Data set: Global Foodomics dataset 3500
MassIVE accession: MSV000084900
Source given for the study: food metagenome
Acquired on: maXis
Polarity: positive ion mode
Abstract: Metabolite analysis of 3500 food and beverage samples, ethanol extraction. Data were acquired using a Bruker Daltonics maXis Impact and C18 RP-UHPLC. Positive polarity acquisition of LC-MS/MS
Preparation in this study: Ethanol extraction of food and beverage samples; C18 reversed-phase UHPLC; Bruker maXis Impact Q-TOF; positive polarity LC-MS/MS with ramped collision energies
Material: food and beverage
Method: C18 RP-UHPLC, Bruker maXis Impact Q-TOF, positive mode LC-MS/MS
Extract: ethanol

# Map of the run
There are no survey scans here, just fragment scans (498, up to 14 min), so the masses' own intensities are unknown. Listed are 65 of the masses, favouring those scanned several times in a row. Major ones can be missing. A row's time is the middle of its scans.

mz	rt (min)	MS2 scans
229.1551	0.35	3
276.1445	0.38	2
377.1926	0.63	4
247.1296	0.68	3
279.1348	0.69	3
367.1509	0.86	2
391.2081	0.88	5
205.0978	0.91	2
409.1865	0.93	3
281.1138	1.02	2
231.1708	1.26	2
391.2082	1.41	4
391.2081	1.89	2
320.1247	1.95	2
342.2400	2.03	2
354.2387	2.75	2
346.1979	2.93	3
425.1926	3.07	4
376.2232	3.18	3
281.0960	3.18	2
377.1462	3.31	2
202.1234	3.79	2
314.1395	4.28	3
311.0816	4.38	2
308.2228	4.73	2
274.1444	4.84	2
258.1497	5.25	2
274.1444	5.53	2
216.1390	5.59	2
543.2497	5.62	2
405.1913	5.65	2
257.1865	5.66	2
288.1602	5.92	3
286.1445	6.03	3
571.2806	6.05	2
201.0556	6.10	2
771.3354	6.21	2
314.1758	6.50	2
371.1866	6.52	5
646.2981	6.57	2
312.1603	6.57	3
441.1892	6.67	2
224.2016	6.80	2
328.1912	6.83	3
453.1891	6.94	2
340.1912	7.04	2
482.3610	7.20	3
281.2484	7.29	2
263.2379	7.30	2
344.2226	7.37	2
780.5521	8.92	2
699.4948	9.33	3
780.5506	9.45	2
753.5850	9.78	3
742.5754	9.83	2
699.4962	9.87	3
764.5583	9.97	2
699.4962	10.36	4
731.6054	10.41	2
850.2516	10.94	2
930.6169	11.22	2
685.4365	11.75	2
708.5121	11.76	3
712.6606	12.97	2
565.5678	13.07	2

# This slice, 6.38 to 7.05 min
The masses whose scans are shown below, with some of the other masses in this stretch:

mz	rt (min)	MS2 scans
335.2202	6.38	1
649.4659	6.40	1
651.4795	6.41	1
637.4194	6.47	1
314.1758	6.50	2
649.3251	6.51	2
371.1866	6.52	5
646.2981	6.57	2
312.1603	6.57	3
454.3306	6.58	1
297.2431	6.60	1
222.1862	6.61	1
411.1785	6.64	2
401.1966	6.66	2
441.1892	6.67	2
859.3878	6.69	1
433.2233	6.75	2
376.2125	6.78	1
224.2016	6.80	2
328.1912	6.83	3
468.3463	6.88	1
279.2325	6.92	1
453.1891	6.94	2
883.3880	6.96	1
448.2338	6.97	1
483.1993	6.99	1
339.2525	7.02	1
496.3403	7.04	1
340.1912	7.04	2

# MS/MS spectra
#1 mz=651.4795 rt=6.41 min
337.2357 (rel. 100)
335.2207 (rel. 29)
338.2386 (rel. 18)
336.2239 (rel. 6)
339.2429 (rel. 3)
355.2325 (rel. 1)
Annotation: Best ion formula, uncertain: C36H68NaO8+. This ion alone may not settle the call. (p = 0.67).
Assigned peaks: 335.2207 = C18H32NaO4+ | 337.2357 = C18H34NaO4+

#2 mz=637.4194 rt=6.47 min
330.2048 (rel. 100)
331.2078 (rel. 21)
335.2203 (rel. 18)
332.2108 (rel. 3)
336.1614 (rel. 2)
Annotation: Best ion formula, uncertain: C36H58N2NaO6+. (p = 0.73).
Assigned peaks: 330.2048 = C18H29NNaO3+ | 335.2203 = C18H32NaO4+

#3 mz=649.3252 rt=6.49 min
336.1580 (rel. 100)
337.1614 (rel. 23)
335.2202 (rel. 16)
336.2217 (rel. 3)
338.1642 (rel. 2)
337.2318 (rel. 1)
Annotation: Best ion formula, uncertain: C38H46N2NaO6+. (p = 0.83).
Assigned peaks: 336.1580 = C19H23NNaO3+

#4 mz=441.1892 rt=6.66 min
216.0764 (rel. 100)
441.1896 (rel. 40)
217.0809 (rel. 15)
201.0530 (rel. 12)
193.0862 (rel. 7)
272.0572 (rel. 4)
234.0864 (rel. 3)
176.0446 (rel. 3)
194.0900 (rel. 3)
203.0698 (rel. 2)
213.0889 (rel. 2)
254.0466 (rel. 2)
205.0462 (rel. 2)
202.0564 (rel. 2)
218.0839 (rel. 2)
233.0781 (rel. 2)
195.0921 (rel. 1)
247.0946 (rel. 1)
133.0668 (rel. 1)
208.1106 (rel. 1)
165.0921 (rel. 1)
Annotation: Level 2: 2-(4-Allyl-2,6-dimethoxyphenoxy)-1-(3,4,5-trimethoxyphenyl)-1-propanol | C23H30O7 | [M+Na]+ | C=CCc1cc(OC)c(OC(C)C(O)c2cc(OC)c(OC)c(OC)c2)c(OC)c1. Class: Lignans, neolignans and related compounds.
Assigned peaks: 201.0530 = C10H10NaO3+ | 213.0889 = C12H14NaO2+ | 216.0764 = C11H13NaO3+• | 247.0946 = C12H16NaO4+ | 441.1896 = precursor

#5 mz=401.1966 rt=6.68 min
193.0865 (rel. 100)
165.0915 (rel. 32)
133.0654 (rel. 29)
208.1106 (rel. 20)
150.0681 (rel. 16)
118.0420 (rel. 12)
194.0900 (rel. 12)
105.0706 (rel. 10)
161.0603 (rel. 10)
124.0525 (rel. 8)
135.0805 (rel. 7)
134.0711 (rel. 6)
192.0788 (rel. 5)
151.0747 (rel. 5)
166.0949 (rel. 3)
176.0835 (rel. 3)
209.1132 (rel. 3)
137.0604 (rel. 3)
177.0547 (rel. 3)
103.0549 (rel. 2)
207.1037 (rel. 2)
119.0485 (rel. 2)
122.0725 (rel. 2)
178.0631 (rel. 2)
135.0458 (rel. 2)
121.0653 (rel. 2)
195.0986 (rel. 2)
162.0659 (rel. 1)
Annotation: [M+H-H2O]+ of 2-(4-Allyl-2,6-dimethoxyphenoxy)-1-(3,4,5-trimethoxyphenyl)-1-propanol (C23H30O7); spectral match. C=CCc1cc(OC)c(OC(C)C(O)c2cc(OC)c(OC)c(OC)c2)c(OC)c1 Regioisomers cannot be ruled out by MS2. Belongs to Lignans, neolignans and related compounds.
Assigned peaks: 103.0549 = C8H7+ | 105.0706 = C8H9+ | 118.0420 = C8H6O+• | 121.0653 = C8H9O+ | 133.0654 = C9H9O+ | 135.0805 = C9H11O+ | 137.0604 = C8H9O2+ | 150.0681 = C9H10O2+• | 161.0603 = C10H9O2+ | 165.0915 = C10H13O2+ | 177.0547 = C10H9O3+ | 193.0865 = C11H13O3+ from *Oc1c(OC)cc(CC=C)cc1OC | 208.1106 = C12H16O3+•

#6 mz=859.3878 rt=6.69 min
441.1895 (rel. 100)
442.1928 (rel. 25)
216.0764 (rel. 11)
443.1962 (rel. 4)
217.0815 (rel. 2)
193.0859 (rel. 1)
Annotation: Appears at about the same time as scan 4, and together they fit one molecule, C23H30O7, as [M+Na]+ there and [2M+Na]+ here. So this ion is probably C46H60NaO14+.
Assigned peaks: 216.0764 = C11H13NaO3+• | 441.1895 = C23H30NaO7+

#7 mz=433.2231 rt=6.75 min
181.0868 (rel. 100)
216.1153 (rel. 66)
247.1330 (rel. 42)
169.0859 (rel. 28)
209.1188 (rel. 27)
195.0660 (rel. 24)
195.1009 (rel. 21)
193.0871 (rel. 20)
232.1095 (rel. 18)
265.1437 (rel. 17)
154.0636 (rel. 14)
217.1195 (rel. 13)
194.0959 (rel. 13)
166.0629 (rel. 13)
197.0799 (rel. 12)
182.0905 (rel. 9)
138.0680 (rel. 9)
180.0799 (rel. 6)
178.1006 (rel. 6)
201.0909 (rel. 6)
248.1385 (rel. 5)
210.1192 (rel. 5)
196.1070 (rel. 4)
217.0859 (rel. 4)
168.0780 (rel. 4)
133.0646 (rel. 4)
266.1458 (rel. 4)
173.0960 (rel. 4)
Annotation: 3,4-dimethyl-2,5-bis(3,4,5-trimethoxyphenyl)oxolane, C24H32O7, [M+H]+, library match (level 2). SMILES COc1cc(C2OC(c3cc(OC)c(OC)c(OC)c3)C(C)C2C)cc(OC)c1OC. Class: Lignans, neolignans and related compounds / Furanoid lignans.
Assigned peaks: 154.0636 = C8H10O3+• | 166.0629 = C9H10O3+• | 169.0859 = C9H13O3+ from *c1cc(OC)c(OC)c(OC)c1 | 173.0960 = C12H13O+ | 181.0868 = C10H13O3+ | 193.0871 = C11H13O3+ | 195.0660 = C10H11O4+ | 201.0909 = C13H13O2+ | 209.1188 = C12H17O3+ | 216.1153 = C14H16O2+• | 217.0859 = C13H13O3+ | 232.1095 = C14H16O3+• | 247.1330 = C15H19O3+ | 265.1437 = C15H21O4+ from *C1OC(c2cc(OC)c(OC)c(OC)c2)C(C)C1C

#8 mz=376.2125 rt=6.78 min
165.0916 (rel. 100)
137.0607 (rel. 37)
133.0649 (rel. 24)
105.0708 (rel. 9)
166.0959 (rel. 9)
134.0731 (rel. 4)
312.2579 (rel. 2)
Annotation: Ion formula C21H30NO5+; adduct and structure open. (p = 1.00). Class: Phenols.
Assigned peaks: 105.0708 = C8H9+ | 133.0649 = C9H9O+ | 137.0607 = C8H9O2+ | 165.0916 = C10H13O2+

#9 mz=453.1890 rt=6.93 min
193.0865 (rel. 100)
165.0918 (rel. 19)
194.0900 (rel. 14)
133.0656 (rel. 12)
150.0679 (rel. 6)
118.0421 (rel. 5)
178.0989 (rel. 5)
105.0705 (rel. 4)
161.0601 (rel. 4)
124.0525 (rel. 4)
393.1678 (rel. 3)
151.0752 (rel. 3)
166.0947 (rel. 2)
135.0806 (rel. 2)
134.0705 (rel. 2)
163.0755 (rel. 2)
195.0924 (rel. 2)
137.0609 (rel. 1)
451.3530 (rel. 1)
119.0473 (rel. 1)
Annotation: C24H30O7, seen as [M+Na]+. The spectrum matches 2-(4-Allyl-2,6-dimethoxyphenoxy)-1-(3,4-dimethoxyphenyl)propyl acetate, C=CCc1cc(OC)c(OC(C)C(OC(C)=O)c2ccc(OC)c(OC)c2)c(OC)c1 (MSI level 2). Belongs to Benzenoids / Benzene and substituted derivatives.
Assigned peaks: 105.0705 = C8H9+ | 133.0656 = C9H9O+ | 135.0806 = C9H11O+ | 137.0609 = C8H9O2+ from *c1ccc(OC)c(OC)c1 | 151.0752 = C9H11O2+ | 161.0601 = C10H9O2+ | 163.0755 = C10H11O2+ | 165.0918 = C10H13O2+ | 193.0865 = C11H13O3+ from *Oc1c(OC)cc(CC=C)cc1OC | 393.1678 = C22H26NaO5+ loss of C2H4O2

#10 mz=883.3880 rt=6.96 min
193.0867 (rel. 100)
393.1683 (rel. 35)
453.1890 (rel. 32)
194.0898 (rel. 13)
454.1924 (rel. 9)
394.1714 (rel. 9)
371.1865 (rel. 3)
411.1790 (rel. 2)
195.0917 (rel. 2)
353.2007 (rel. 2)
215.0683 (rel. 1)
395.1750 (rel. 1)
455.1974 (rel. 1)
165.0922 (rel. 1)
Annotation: Appears at about the same time as scan 9, and together they fit one molecule, C24H30O7, as [M+Na]+ there and [2M+Na]+ here. That would make the ion C48H60NaO14+.
Assigned peaks: 193.0867 = C11H13O3+ | 393.1683 = C22H26NaO5+ | 453.1890 = C24H30NaO7+

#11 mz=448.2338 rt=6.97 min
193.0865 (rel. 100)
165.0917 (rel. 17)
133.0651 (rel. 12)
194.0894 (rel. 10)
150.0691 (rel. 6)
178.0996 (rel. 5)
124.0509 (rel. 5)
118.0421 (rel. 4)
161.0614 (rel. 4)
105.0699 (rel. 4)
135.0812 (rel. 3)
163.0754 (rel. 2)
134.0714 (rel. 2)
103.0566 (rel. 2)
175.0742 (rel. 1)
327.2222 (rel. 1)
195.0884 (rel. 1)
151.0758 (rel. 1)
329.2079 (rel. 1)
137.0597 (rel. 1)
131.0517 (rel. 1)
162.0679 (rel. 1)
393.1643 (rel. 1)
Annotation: Elutes with scan 9, and together they fit one molecule, C24H30O7, as [M+Na]+ there and [M+NH4]+ here. Neutral formula C24H30O7 ([M+NH4]+); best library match 2-(4-Allyl-2,6-dimethoxyphenoxy)-1-(3,4-dimethoxyphenyl)propyl acetate, SMILES C=CCc1cc(OC)c(OC(C)C(OC(C)=O)c2ccc(OC)c(OC)c2)c(OC)c1. Belongs to Benzenoids / Benzene and substituted derivatives.
Assigned peaks: 105.0699 = C8H9+ | 133.0651 = C9H9O+ | 135.0812 = C9H11O+ | 137.0597 = C8H9O2+ from *c1ccc(OC)c(OC)c1 | 151.0758 = C9H11O2+ | 163.0754 = C10H11O2+ | 165.0917 = C10H13O2+ | 193.0865 = C11H13O3+ from *Oc1c(OC)cc(CC=C)cc1OC

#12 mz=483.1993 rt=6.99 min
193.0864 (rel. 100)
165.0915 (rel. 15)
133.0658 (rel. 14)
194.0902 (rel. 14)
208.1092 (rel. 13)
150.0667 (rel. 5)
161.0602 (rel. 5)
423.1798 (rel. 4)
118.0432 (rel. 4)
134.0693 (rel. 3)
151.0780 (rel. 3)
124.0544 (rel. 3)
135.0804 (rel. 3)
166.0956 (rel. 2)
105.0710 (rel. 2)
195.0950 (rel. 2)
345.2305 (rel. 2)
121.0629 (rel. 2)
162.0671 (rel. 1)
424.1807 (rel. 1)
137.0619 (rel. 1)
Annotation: Likely C=CCc1cc(OC)c(OC(C)C(OC(C)=O)c2cc(OC)c(OC)c(OC)c2)c(OC)c1 (C25H32O8, [M+Na]+). (p = 0.72). Class: Benzene and substituted derivatives.
Structure candidates for C25H32O8 [M+Na]+, most likely first: C=CCc1cc(OC)c(OC(C)C(OC(C)=O)c2cc(OC)c(OC)c(OC)c2)c(OC)c1: 72% | not listed: 28%
Assigned peaks: 133.0658 = C9H9O+ | 161.0602 = C10H9O2+ | 165.0915 = C10H13O2+ | 193.0864 = C11H13O3+ from *Oc1c(OC)cc(CC=C)cc1OC | 208.1092 = C12H16O3+• | 423.1798 = C23H28NaO6+ loss of C2H4O2

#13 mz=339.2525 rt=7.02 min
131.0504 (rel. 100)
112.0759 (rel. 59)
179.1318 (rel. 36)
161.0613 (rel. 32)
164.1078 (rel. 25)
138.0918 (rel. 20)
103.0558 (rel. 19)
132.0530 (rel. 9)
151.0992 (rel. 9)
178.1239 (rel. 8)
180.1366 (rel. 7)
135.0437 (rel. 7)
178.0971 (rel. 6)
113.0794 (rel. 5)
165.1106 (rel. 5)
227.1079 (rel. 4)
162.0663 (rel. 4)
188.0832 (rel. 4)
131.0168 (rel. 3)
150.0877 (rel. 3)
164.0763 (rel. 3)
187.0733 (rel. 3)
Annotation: By mass alone: 138.0918 C8H12NO+, 112.0759 C6H10NO+.

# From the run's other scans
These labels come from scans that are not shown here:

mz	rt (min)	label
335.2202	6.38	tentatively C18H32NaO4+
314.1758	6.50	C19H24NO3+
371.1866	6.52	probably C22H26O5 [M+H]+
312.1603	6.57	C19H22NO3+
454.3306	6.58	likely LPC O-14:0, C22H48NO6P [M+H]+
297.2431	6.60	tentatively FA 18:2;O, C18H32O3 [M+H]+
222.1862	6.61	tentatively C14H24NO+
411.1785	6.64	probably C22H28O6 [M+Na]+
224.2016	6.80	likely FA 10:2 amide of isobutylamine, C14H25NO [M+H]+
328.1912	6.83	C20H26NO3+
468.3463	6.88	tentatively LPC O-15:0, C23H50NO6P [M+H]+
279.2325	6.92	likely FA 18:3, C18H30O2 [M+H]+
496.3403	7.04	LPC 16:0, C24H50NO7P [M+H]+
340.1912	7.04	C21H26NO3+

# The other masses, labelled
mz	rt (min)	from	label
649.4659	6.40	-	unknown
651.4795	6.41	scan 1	tentatively C36H68NaO8+
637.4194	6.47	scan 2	tentatively C36H58N2NaO6+
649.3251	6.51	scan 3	tentatively C38H46N2NaO6+
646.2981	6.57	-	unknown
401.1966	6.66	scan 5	putatively 2-(4-Allyl-2,6-dimethoxyphenoxy)-1-(3,4,5-trimethoxyphenyl)-1-propanol, C23H30O7 [M+H-H2O]+
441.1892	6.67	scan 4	putatively 2-(4-Allyl-2,6-dimethoxyphenoxy)-1-(3,4,5-trimethoxyphenyl)-1-propanol, C23H30O7 [M+Na]+
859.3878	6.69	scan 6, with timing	probably [2M+Na]+ of the molecule that gives 441.1892 (C23H30O7)
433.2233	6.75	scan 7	putatively 3,4-dimethyl-2,5-bis(3,4,5-trimethoxyphenyl)oxolane, C24H32O7 [M+H]+
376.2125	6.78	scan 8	C21H30NO5+
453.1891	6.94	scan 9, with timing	probably [M+Na]+ of the molecule that gives 448.2338 (C24H30O7)
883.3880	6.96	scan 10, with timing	probably [2M+Na]+ of the molecule that gives 448.2338 (C24H30O7)
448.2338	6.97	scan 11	putatively 2-(4-Allyl-2,6-dimethoxyphenoxy)-1-(3,4-dimethoxyphenyl)propyl acetate, C24H30O7 [M+NH4]+
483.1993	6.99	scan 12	likely C=CCc1cc(OC)c(OC(C)C(OC(C)=O)c2cc(OC)c(OC)c(OC)c2)c(OC)c1, C25H32O8 [M+Na]+
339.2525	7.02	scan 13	unknown

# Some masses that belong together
- At 6.67 min, 2 masses probably come from one molecule, putatively 2-(4-Allyl-2,6-dimethoxyphenoxy)-1-(3,4,5-trimethoxyphenyl)-1-propanol (C23H30O7): 441.1892 [M+Na]+ and 859.3878 [2M+Na]+.
- At 6.97 min, 3 masses probably come from one molecule, putatively 2-(4-Allyl-2,6-dimethoxyphenoxy)-1-(3,4-dimethoxyphenyl)propyl acetate (C24H30O7): 448.2338 [M+NH4]+, 453.1891 [M+Na]+ and 883.3880 [2M+Na]+.